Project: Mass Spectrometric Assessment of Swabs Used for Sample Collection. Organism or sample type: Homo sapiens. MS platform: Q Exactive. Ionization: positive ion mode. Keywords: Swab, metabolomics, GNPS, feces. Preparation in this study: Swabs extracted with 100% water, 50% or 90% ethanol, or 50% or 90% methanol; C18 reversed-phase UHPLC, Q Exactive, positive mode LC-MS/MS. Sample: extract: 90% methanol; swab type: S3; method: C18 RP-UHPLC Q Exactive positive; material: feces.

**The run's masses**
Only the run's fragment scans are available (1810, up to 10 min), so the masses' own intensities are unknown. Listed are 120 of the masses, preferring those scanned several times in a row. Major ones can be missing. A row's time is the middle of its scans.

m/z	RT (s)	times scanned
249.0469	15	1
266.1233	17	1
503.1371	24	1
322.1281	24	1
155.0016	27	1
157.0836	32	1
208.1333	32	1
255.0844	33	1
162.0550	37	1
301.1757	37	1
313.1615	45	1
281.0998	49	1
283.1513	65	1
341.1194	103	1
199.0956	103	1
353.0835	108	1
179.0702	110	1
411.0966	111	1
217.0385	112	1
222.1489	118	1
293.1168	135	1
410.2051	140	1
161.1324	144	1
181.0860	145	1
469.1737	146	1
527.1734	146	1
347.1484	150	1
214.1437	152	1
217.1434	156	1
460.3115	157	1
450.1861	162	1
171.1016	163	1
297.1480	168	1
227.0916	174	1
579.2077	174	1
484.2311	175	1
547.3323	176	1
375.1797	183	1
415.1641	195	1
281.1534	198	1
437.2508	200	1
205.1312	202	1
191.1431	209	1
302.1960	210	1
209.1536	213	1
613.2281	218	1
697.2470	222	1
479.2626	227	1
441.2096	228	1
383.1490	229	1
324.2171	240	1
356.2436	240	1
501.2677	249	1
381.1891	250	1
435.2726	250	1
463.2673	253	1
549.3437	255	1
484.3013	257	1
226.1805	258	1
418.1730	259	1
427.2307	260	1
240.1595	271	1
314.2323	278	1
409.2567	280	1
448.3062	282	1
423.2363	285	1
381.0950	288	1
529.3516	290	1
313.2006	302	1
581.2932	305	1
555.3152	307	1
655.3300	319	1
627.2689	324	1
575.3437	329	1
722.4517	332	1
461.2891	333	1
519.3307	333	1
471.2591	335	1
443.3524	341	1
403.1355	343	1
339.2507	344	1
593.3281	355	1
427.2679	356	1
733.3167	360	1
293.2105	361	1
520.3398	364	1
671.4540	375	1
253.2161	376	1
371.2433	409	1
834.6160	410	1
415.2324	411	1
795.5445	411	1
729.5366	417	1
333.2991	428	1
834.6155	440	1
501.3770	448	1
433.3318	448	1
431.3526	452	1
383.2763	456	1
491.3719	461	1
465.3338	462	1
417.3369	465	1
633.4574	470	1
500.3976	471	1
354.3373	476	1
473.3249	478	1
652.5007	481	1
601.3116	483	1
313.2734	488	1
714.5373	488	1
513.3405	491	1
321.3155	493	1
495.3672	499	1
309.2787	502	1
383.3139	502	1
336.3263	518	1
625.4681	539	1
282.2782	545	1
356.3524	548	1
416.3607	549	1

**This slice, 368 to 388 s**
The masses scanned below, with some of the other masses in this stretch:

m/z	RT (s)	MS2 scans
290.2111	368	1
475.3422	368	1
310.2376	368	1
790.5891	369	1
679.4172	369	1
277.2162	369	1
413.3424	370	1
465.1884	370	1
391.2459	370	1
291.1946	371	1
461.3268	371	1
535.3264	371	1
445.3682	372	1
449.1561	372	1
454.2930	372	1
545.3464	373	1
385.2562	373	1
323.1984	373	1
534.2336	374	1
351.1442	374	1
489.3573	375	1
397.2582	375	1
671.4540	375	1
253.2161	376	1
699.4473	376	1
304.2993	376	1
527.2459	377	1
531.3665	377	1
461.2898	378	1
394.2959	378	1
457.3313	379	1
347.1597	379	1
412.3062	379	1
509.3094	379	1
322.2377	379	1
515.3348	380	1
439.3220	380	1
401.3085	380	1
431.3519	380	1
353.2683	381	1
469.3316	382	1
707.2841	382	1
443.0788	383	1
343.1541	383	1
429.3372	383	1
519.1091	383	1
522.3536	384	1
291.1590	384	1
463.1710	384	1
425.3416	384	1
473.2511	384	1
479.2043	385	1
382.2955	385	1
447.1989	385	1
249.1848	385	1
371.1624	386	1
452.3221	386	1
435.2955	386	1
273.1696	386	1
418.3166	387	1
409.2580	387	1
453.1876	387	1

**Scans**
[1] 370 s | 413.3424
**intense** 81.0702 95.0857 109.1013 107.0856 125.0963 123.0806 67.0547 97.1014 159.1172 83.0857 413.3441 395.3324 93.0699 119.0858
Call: Tentative composition C28H45O2+.
Fragment ions:
  413.3441 C28H45O2+ (precursor)
  395.3324 C28H43O+ loss of H2O
  159.1172 C12H15+
  123.0806 C8H11O+
  119.0858 C9H11+
  109.1013 C8H13+
  107.0856 C8H11+
  97.1014 C7H13+
  95.0857 C7H11+
  93.0699 C7H9+
  83.0857 C6H11+
  81.0702 C6H9+
  67.0547 C5H7+

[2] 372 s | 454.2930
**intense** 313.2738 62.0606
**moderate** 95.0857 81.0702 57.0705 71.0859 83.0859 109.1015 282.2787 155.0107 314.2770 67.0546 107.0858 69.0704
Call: LPE 16:0, C21H44NO7P, [M+H]+; lysophosphatidylethanolamine by its class-specific fragments.
Fragment ions:
  313.2738 C19H37O3+
  282.2787 C18H36NO+
  155.0107 C3H8O5P+
  109.1015 C8H13+
  107.0858 C8H11+
  95.0857 C7H11+
  83.0859 C6H11+
  81.0702 C6H9+
  71.0859 C5H11+
  69.0704 C5H9+
  67.0546 C5H7+
  62.0606 C2H8NO+
  57.0705 C4H9+

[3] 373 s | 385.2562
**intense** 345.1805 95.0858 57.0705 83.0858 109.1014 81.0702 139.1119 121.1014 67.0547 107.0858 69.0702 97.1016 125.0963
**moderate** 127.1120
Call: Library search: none. No confident formula. Low-mass fragments fit 139.1119 C9H15O+, 127.1120 C8H15O+, 109.1014 C8H13+, 107.0858 C8H11+, 97.1016 C7H13+, 95.0858 C7H11+, 83.0858 C6H11+, 81.0702 C6H9+, 69.0702 C5H9+, 67.0547 C5H7+, 57.0705 C4H9+.

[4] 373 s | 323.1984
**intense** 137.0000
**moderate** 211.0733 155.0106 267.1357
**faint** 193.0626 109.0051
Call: Likely butyl 3-dibutoxyphosphorylpropanoate, CCCCOC(=O)CCP(=O)(OCCCC)OCCCC (C15H31O5P, [M+H]+). Class: Organic phosphonic acids and derivatives.
Fragment ions:
  267.1357 C11H24O5P+ loss of C4H8
  211.0733 C7H16O5P+
  193.0626 C7H14O4P+
  155.0106 C3H8O5P+
  137.0000 C3H6O4P+
Candidates for C15H31O5P [M+H]+, with the chance of each:
  butyl 3-dibutoxyphosphorylpropanoate, CCCCOC(=O)CCP(=O)(OCCCC)OCCCC, p=73%
  none of these, p=27%

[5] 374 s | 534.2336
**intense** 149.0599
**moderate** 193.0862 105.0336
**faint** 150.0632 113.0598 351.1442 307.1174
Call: Likely formula C27H32O10 ([M+NH4]+, ion C27H36NO10+).
Fragment ions:
  193.0862 C11H13O3+
  149.0599 C9H9O2+
  113.0598 C6H9O2+
  105.0336 C7H5O+
Candidates for C27H32O10 [M+NH4]+, with the chance of each:
  O=C(CCCC(=O)OCCOCCOC(=O)c1ccccc1)OCCOCCOC(=O)c1ccccc1 (in silico), p=20%
  none of these, p=80%

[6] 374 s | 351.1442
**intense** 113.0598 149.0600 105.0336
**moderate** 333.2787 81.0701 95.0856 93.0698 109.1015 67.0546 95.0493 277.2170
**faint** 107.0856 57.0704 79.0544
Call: Likely formula C18H22O7 ([M+H]+, ion C18H23O7+). Class: Benzene and substituted derivatives.
Fragment ions:
  149.0600 C9H9O2+
  113.0598 C6H9O2+
  109.1015 C8H13+
  107.0856 C8H11+
  105.0336 C7H5O+
  95.0856 C7H11+
  95.0493 C6H7O+
  93.0698 C7H9+
  81.0701 C6H9+
  67.0546 C5H7+
  57.0704 C4H9+
Candidates for C18H22O7 [M+H]+, with the chance of each:
  C=C(C)C(=O)OCCOC(=O)CCOCCOC(=O)c1ccccc1 (in silico), p=11%
  C=C(C)C(=O)OCCOCCOCCOC(=O)C(=O)c1ccccc1, p=7%
  none of these, p=82%

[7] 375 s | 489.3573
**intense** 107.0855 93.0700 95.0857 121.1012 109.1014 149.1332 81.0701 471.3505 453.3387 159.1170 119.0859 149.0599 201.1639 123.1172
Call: Composition C30H49O5+; not identified further.
Fragment ions:
  201.1639 C15H21+
  159.1170 C12H15+
  149.1332 C11H17+
  149.0599 C9H9O2+
  123.1172 C9H15+
  119.0859 C9H11+
  109.1014 C8H13+
  107.0855 C8H11+
  95.0857 C7H11+
  93.0700 C7H9+
  81.0701 C6H9+

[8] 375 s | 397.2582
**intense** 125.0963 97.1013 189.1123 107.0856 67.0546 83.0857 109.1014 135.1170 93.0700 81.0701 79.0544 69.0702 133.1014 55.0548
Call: Tentative composition C22H37O6+.
Fragment ions:
  189.1123 C9H17O4+
  135.1170 C10H15+
  109.1014 C8H13+
  107.0856 C8H11+
  97.1013 C7H13+
  93.0700 C7H9+
  83.0857 C6H11+
  81.0701 C6H9+
  79.0544 C6H7+
  69.0702 C5H9+
  67.0546 C5H7+
  55.0548 C4H7+

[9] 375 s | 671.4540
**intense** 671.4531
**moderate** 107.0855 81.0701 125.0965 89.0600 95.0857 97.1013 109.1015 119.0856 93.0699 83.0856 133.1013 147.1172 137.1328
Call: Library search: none. Candidate ion formulas, none certain: C40H63O8+, score 0.19. Low-mass fragments fit 147.1172 C11H15+, 137.1328 C10H17+, 119.0856 C9H11+, 109.1015 C8H13+, 107.0855 C8H11+, 97.1013 C7H13+, 95.0857 C7H11+, 93.0699 C7H9+, 89.0600 C4H9O2+, 83.0856 C6H11+, 81.0701 C6H9+. Commonly read as 89.0600 (polyethylene glycol unit), though other structures fit.

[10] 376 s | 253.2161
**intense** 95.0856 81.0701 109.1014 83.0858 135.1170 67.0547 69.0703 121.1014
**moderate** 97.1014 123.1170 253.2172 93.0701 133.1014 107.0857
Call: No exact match. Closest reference: FA 18:2;O ([M+H-H2O]+ 279.2319), shifted by -26.0157 (-C2H2). Ion formula C16H29O2+. The link is tentative.
Fragment ions:
  253.2172 C16H29O2+ (precursor)
  135.1170 C10H15+
  123.1170 C9H15+
  109.1014 C8H13+
  107.0857 C8H11+
  97.1014 C7H13+
  95.0856 C7H11+
  93.0701 C7H9+
  83.0858 C6H11+
  81.0701 C6H9+
  69.0703 C5H9+
  67.0547 C5H7+

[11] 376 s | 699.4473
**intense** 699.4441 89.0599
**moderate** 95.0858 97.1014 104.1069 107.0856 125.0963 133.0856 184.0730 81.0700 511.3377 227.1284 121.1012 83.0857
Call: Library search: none. No confident formula. Low-mass fragments fit 107.0856 C8H11+, 104.1069 C5H14NO+, 97.1014 C7H13+, 95.0858 C7H11+, 89.0599 C4H9O2+, 83.0857 C6H11+, 81.0700 C6H9+. Commonly read as 104.1069 (choline), 89.0599 (polyethylene glycol unit), though other structures fit.

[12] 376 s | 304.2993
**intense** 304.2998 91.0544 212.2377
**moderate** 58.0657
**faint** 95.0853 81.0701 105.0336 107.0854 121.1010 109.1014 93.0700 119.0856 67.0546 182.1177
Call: [M]+ of C21H38N: Benzododecinium, CCCCCCCCCCCC[N+](C)(C)Cc1ccccc1, or an isomer much like it.
Fragment ions:
  304.2998 C21H38N+ (precursor)
  212.2377 C14H30N+ loss of C7H8
  119.0856 C9H11+
  109.1014 C8H13+
  107.0854 C8H11+
  95.0853 C7H11+
  93.0700 C7H9+
  91.0544 C7H7+
  81.0701 C6H9+
  67.0546 C5H7+
  58.0657 C3H8N+

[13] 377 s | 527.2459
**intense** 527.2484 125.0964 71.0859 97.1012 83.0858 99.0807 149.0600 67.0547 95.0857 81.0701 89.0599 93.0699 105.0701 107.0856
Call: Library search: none. Candidate ion formulas, none certain: C24H40NaO11+, score 0.40. Low-mass fragments fit 107.0856 C8H11+, 105.0701 C8H9+, 99.0807 C6H11O+, 97.1012 C7H13+, 95.0857 C7H11+, 93.0699 C7H9+, 89.0599 C4H9O2+, 83.0858 C6H11+, 81.0701 C6H9+, 71.0859 C5H11+, 67.0547 C5H7+. Commonly read as 89.0599 (polyethylene glycol unit), though other structures fit.

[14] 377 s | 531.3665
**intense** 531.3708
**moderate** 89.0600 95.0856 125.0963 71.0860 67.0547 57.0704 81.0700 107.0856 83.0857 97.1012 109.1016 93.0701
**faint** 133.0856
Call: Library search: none. No confident formula. Low-mass fragments fit 109.1016 C8H13+, 107.0856 C8H11+, 97.1012 C7H13+, 95.0856 C7H11+, 93.0701 C7H9+, 89.0600 C4H9O2+, 83.0857 C6H11+, 81.0700 C6H9+, 71.0860 C5H11+, 67.0547 C5H7+, 57.0704 C4H9+. Commonly read as 89.0600 (polyethylene glycol unit), though other structures fit.

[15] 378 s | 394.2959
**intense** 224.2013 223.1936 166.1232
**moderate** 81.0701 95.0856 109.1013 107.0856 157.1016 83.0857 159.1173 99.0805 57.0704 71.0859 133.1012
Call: Tentative composition C23H40NO4+.
Fragment ions:
  224.2013 C14H26NO+
  166.1232 C10H16NO+
  159.1173 C12H15+
  157.1016 C12H13+
  109.1013 C8H13+
  107.0856 C8H11+
  99.0805 C6H11O+
  95.0856 C7H11+
  83.0857 C6H11+
  81.0701 C6H9+
  71.0859 C5H11+
  57.0704 C4H9+

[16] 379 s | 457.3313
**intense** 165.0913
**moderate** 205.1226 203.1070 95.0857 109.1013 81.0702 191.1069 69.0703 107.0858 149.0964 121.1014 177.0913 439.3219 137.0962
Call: Composition C29H45O4+; not identified further.
Fragment ions:
  439.3219 C29H43O3+ loss of H2O
  205.1226 C13H17O2+
  203.1070 C13H15O2+
  191.1069 C12H15O2+
  177.0913 C11H13O2+
  165.0913 C10H13O2+
  149.0964 C10H13O+
  137.0962 C9H13O+
  109.1013 C8H13+
  107.0858 C8H11+
  95.0857 C7H11+
  81.0702 C6H9+
  69.0703 C5H9+

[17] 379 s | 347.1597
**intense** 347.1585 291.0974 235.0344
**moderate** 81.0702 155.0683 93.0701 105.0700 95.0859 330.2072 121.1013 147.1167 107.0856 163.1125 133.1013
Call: Tentative composition C14H29NaO6P+.
Fragment ions:
  347.1585 C14H29NaO6P+ (precursor)
  291.0974 C10H21NaO6P+ loss of C4H8
  235.0344 C6H13NaO6P+
  163.1125 C11H15O+
  155.0683 C6H12NaO3+
  147.1167 C11H15+
  107.0856 C8H11+
  105.0700 C8H9+
  95.0859 C7H11+
  93.0701 C7H9+
  81.0702 C6H9+
Candidates for C14H29O6P [M+Na]+, with the chance of each:
  CCCCOC(=O)COP(=O)(OCCCC)OCCCC (in silico), p=13%
  none of these, p=87%

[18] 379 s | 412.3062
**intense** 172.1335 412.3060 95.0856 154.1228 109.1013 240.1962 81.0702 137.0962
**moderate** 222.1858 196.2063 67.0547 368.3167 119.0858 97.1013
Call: Best formula C23H41NO5 as [M+H]+; not identified further.
Fragment ions:
  412.3060 C23H42NO5+ (precursor)
  368.3167 C22H42NO3+ loss of CO2
  240.1962 C14H26NO2+
  222.1858 C14H24NO+
  196.2063 C13H26N+
  172.1335 C9H18NO2+
  154.1228 C9H16NO+
  137.0962 C9H13O+
  119.0858 C9H11+
  109.1013 C8H13+
  97.1013 C7H13+
  95.0856 C7H11+
  81.0702 C6H9+
  67.0547 C5H7+

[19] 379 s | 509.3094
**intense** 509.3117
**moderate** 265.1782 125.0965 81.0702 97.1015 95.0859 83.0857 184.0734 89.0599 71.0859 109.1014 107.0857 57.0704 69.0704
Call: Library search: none. No confident formula. Low-mass fragments fit 109.1014 C8H13+, 107.0857 C8H11+, 97.1015 C7H13+, 95.0859 C7H11+, 89.0599 C4H9O2+, 83.0857 C6H11+, 81.0702 C6H9+, 71.0859 C5H11+, 69.0704 C5H9+, 57.0704 C4H9+. Commonly read as 89.0599 (polyethylene glycol unit), though other structures fit.

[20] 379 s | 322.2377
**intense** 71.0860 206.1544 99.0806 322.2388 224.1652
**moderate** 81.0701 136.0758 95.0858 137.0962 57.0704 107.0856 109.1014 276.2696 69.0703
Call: Composition C19H32NO3+; not identified further.
Fragment ions:
  322.2388 C19H32NO3+ (precursor)
  224.1652 C13H22NO2+ loss of C6H10O
  206.1544 C13H20NO+
  137.0962 C9H13O+
  136.0758 C8H10NO+
  109.1014 C8H13+
  107.0856 C8H11+
  99.0806 C6H11O+
  95.0858 C7H11+
  81.0701 C6H9+
  71.0860 C5H11+
  69.0703 C5H9+
  57.0704 C4H9+

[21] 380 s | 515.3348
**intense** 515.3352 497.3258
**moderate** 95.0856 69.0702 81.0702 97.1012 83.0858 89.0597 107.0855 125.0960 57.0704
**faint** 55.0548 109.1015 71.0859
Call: Tentative composition C29H48NaO6+. Another ion of the same compound would help confirm this.
Fragment ions:
  515.3352 C29H48NaO6+ (precursor)
  497.3258 C29H46NaO5+ loss of H2O
  109.1015 C8H13+
  107.0855 C8H11+
  97.1012 C7H13+
  95.0856 C7H11+
  83.0858 C6H11+
  81.0702 C6H9+
  71.0859 C5H11+
  69.0702 C5H9+
  57.0704 C4H9+
  55.0548 C4H7+

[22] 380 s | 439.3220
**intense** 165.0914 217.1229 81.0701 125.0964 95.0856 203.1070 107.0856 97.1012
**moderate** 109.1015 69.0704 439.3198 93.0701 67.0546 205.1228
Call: Tentative composition C29H43O3+.
Fragment ions:
  439.3198 C29H43O3+ (precursor)
  217.1229 C14H17O2+
  205.1228 C13H17O2+
  203.1070 C13H15O2+
  165.0914 C10H13O2+
  109.1015 C8H13+
  107.0856 C8H11+
  97.1012 C7H13+
  95.0856 C7H11+
  93.0701 C7H9+
  81.0701 C6H9+
  69.0704 C5H9+
  67.0546 C5H7+

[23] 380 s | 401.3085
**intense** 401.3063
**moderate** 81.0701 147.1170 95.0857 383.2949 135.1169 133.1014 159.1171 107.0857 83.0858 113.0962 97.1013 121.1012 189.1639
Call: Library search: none. Candidate ion formulas, none certain: C23H45O3S+, score 0.65. If C23H45O3S+: peaks explained: 189.1639 C14H21+, 159.1171 C12H15+, 147.1170 C11H15+, 135.1169 C10H15+, 113.0962 C7H13O+, 107.0857 C8H11+, 97.1013 C7H13+, 95.0857 C7H11+, 83.0858 C6H11+, 81.0701 C6H9+.

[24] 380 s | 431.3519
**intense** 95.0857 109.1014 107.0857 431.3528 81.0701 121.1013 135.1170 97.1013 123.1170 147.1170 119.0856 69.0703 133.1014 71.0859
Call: Composition C28H47O3+; not identified further.
Fragment ions:
  431.3528 C28H47O3+ (precursor)
  147.1170 C11H15+
  135.1170 C10H15+
  123.1170 C9H15+
  119.0856 C9H11+
  109.1014 C8H13+
  107.0857 C8H11+
  97.1013 C7H13+
  95.0857 C7H11+
  81.0701 C6H9+
  71.0859 C5H11+
  69.0703 C5H9+

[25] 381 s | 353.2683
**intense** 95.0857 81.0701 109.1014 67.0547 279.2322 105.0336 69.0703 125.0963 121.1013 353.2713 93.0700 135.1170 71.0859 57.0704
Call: Composition C21H37O4+; not identified further.
Fragment ions:
  353.2713 C21H37O4+ (precursor)
  279.2322 C18H31O2+ loss of C3H6O2
  135.1170 C10H15+
  109.1014 C8H13+
  105.0336 C7H5O+
  95.0857 C7H11+
  93.0700 C7H9+
  81.0701 C6H9+
  71.0859 C5H11+
  69.0703 C5H9+
  67.0547 C5H7+
  57.0704 C4H9+

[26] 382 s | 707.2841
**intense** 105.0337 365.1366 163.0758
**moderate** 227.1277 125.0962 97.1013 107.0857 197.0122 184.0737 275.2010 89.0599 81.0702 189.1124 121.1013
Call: Tentative composition C40H44NaO10+. Another ion of the same compound would help confirm this.
Fragment ions:
  365.1366 C20H22NaO5+
  275.2010 C18H27O2+
  227.1277 C12H19O4+
  189.1124 C9H17O4+
  163.0758 C10H11O2+
  107.0857 C8H11+
  105.0337 C7H5O+
  97.1013 C7H13+
  81.0702 C6H9+

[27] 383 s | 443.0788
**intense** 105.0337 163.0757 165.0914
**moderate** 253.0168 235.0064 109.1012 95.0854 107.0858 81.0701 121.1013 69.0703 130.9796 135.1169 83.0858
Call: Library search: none. Candidate ion formulas, none certain: C14H23N2O10S2+, score 0.24. Low-mass fragments fit 165.0914 C10H13O2+, 135.1169 C10H15+, 109.1012 C8H13+, 107.0858 C8H11+, 95.0854 C7H11+, 83.0858 C6H11+, 81.0701 C6H9+, 69.0703 C5H9+.

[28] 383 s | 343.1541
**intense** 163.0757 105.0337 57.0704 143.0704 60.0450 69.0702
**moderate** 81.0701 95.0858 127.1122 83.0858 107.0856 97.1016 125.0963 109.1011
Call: Composition C20H23O5+; not identified further. Class: Benzene and substituted derivatives.
Fragment ions:
  163.0757 C10H11O2+
  143.0704 C7H11O3+
  127.1122 C8H15O+
  109.1011 C8H13+
  107.0856 C8H11+
  105.0337 C7H5O+
  97.1016 C7H13+
  95.0858 C7H11+
  83.0858 C6H11+
  81.0701 C6H9+
  69.0702 C5H9+
  57.0704 C4H9+
Candidates for C20H22O5 [M+H]+, with the chance of each:
  Di(propylene glycol) dibenzoate, CC(COCC(C)OC(=O)c1ccccc1)OC(=O)c1ccccc1, p=8%
  1-(1-benzoyloxypropoxy)propyl benzoate, CCC(OC(=O)c1ccccc1)OC(CC)OC(=O)c1ccccc1, p=8%
  3-(3-benzoyloxypropoxy)propyl benzoate, O=C(OCCCOCCCOC(=O)c1ccccc1)c1ccccc1, p=3%
  2-(2-benzoyloxypropoxy)propyl benzoate, CC(COC(=O)c1ccccc1)OCC(C)OC(=O)c1ccccc1, p=3%
  none of these, p=78%

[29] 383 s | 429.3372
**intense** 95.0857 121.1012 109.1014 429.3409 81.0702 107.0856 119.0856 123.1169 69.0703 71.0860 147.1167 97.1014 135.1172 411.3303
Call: Level 3: C28H44O3 | [M+H]+ | Ergosterol peroxide or isomer | CC(C)C(C)C=CC(C)C1CCC2C1(C)CCC1C23C=CC2(CC(O)CCC12C)OO3.
Fragment ions:
  429.3409 C28H45O3+ (precursor)
  147.1167 C11H15+
  135.1172 C10H15+
  123.1169 C9H15+
  119.0856 C9H11+
  109.1014 C8H13+
  107.0856 C8H11+
  97.1014 C7H13+
  95.0857 C7H11+
  81.0702 C6H9+
  71.0860 C5H11+
  69.0703 C5H9+

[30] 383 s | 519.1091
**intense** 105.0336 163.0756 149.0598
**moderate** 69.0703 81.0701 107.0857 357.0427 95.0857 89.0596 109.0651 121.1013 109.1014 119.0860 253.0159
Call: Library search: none. Candidate ion formulas, none certain: C19H23N2O15+, score 0.50. If right, neutral C19H22N2O15, [M+H]+. If C19H23N2O15+: fragment formulas: 357.0427 C9H13N2O13+, 163.0756 C10H11O2+, 149.0598 C9H9O2+, 119.0860 C9H11+, 109.1014 C8H13+, 109.0651 C7H9O+, 107.0857 C8H11+, 105.0336 C7H5O+, 95.0857 C7H11+, 89.0596 C4H9O2+, 81.0701 C6H9+, 69.0703 C5H9+.

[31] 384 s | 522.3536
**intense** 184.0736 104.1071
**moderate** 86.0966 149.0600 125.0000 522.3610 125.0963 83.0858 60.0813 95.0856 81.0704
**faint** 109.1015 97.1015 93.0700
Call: Fragments are those of a lysophosphatidylcholine. Mass fits LPC 18:1, C26H52NO7P, as [M+H]+.
Fragment ions:
  522.3610 C26H53NO7P+ (precursor)
  184.0736 C5H15NO4P+
  149.0600 C9H9O2+
  125.0000 C2H6O4P+
  109.1015 C8H13+
  104.1071 C5H14NO+
  97.1015 C7H13+
  95.0856 C7H11+
  93.0700 C7H9+
  86.0966 C5H12N+
  83.0858 C6H11+
  81.0704 C6H9+
  60.0813 C3H10N+

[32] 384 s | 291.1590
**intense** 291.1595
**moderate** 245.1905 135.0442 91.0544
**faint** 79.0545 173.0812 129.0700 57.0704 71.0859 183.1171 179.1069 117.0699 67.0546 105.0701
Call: Tentative composition C17H23O4+.
Fragment ions:
  291.1595 C17H23O4+ (precursor)
  183.1171 C14H15+
  179.1069 C11H15O2+
  173.0812 C8H13O4+
  135.0442 C8H7O2+
  129.0700 C10H9+
  117.0699 C9H9+
  105.0701 C8H9+
  91.0544 C7H7+
  79.0545 C6H7+
  71.0859 C5H11+
  67.0546 C5H7+
  57.0704 C4H9+

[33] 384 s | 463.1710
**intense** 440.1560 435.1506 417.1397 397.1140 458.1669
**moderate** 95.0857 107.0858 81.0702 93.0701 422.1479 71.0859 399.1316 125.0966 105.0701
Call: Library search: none. No confident formula. Low-mass fragments fit 107.0858 C8H11+, 105.0701 C8H9+, 95.0857 C7H11+, 93.0701 C7H9+, 81.0702 C6H9+, 71.0859 C5H11+.

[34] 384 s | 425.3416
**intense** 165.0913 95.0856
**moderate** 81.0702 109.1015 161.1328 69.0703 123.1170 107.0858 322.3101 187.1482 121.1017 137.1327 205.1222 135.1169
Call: Tentatively alpha-Tocotrienol, CC(C)=CCCC(C)=CCCC(C)=CCCC1(C)CCc2c(C)c(O)c(C)c(C)c2O1 (C29H44O2, [M+H]+).
Fragment ions:
  205.1222 C13H17O2+
  187.1482 C14H19+
  165.0913 C10H13O2+
  161.1328 C12H17+
  137.1327 C10H17+
  135.1169 C10H15+
  123.1170 C9H15+
  109.1015 C8H13+
  107.0858 C8H11+
  95.0856 C7H11+
  81.0702 C6H9+
  69.0703 C5H9+
Candidates for C29H44O2 [M+H]+, with the chance of each:
  alpha-Tocotrienol, CC(C)=CCCC(C)=CCCC(C)=CCCC1(C)CCc2c(C)c(O)c(C)c(C)c2O1, p=64%
  C=CC(=C(C)CCC=C(C)CCCC(C)C)C1(C)CCc2c(C)c(O)c(C)c(C)c2O1, p=3%
  none of these, p=33%

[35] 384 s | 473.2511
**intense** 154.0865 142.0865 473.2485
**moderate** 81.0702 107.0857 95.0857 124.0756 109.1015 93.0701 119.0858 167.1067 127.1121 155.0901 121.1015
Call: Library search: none. No confident formula. Low-mass fragments fit 154.0865 C8H12NO2+, 142.0865 C7H12NO2+, 127.1121 C8H15O+, 124.0756 C7H10NO+, 119.0858 C9H11+, 109.1015 C8H13+, 107.0857 C8H11+, 95.0857 C7H11+, 93.0701 C7H9+, 81.0702 C6H9+.

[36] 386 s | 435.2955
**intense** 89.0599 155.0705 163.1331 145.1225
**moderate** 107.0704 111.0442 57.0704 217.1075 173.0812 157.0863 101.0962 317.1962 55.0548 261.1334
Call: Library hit: Bis[2-(2-butoxyethoxy)ethyl] hexandioate; C22H42O8; [M+H]+; CCCCOCCOCCOC(=O)CCCCC(=O)OCCOCCOCCCC.
Fragment ions:
  317.1962 C16H29O6+ (piece *CCOC(=O)CCCCC(=O)OCCOCCOCCCC)
  261.1334 C12H21O6+
  217.1075 C10H17O5+
  173.0812 C8H13O4+
  163.1331 C8H19O3+ (piece *OCCOCCOCCCC)
  157.0863 C8H13O3+
  155.0705 C8H11O3+
  145.1225 C8H17O2+ (piece *CCOCCOCCCC)
  111.0442 C6H7O2+
  107.0704 C4H11O3+
  101.0962 C6H13O+ (piece *CCOCCCC)
  89.0599 C4H9O2+
  57.0704 C4H9+ (piece *CCCC)
  55.0548 C4H7+

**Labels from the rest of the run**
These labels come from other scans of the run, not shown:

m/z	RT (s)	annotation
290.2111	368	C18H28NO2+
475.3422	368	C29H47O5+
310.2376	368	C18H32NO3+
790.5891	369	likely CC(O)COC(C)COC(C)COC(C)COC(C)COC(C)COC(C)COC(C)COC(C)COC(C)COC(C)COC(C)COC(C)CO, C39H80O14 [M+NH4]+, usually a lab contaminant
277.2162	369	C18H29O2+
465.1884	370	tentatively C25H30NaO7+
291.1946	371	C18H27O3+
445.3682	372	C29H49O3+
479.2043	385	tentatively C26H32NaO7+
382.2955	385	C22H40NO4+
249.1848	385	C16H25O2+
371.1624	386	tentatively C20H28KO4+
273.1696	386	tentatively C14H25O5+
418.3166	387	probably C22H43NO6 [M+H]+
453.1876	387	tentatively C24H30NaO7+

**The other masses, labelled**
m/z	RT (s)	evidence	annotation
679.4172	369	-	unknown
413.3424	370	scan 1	tentatively C28H45O2+
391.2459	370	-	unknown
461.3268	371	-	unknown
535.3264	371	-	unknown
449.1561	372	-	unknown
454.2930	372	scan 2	LPE 16:0, C21H44NO7P [M+H]+
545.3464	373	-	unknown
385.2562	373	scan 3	unknown
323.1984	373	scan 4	likely butyl 3-dibutoxyphosphorylpropanoate, C15H31O5P [M+H]+, usually a lab contaminant
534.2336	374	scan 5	probably C27H32O10 [M+NH4]+
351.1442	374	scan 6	probably C18H22O7 [M+H]+
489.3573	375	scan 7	C30H49O5+
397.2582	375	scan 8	tentatively C22H37O6+
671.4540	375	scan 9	unknown
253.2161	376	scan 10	C16H29O2+
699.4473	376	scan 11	unknown
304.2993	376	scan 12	Benzododecinium or an isomer, C21H38N [M]+, usually a lab contaminant
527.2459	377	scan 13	unknown
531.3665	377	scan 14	unknown
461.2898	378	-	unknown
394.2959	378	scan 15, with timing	probably [M+H-H2O]+ of the molecule that gives 412.3062 (C23H41NO5)
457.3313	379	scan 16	C29H45O4+
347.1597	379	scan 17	tentatively C14H29NaO6P+
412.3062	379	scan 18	probably C23H41NO5 [M+H]+
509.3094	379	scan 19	unknown
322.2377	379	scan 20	C19H32NO3+
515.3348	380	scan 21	tentatively C29H48NaO6+
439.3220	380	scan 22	tentatively C29H43O3+
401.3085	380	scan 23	unknown
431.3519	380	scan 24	C28H47O3+
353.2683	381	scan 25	C21H37O4+
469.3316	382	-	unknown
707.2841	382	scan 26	tentatively C40H44NaO10+
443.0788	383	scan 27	unknown
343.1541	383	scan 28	C20H23O5+
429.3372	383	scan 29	tentatively Ergosterol peroxide or an isomer, C28H44O3 [M+H]+
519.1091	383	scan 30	unknown
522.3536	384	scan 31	LPC 18:1, C26H52NO7P [M+H]+
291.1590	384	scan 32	tentatively C17H23O4+
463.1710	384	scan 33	unknown
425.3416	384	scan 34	tentatively alpha-Tocotrienol, C29H44O2 [M+H]+
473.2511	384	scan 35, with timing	probably [M+K]+ of the molecule that gives 435.2955 (putatively Bis[2-(2-butoxyethoxy)ethyl] hexandioate), usually a lab contaminant
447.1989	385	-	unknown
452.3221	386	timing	probably [M+NH4]+ of the molecule that gives 435.2955 (putatively Bis[2-(2-butoxyethoxy)ethyl] hexandioate), usually a lab contaminant
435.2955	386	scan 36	putatively Bis[2-(2-butoxyethoxy)ethyl] hexandioate, C22H42O8 [M+H]+, usually a lab contaminant
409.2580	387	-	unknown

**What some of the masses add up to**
- At 379 s, 2 masses probably come from one molecule, C23H41NO5: 412.3062 [M+H]+ and 394.2959 [M+H-H2O]+.
- At 386 s, 3 masses probably come from one molecule, putatively Bis[2-(2-butoxyethoxy)ethyl] hexandioate (C22H42O8), usually a lab contaminant: 435.2955 [M+H]+, 452.3221 [M+NH4]+ and 473.2511 [M+K]+.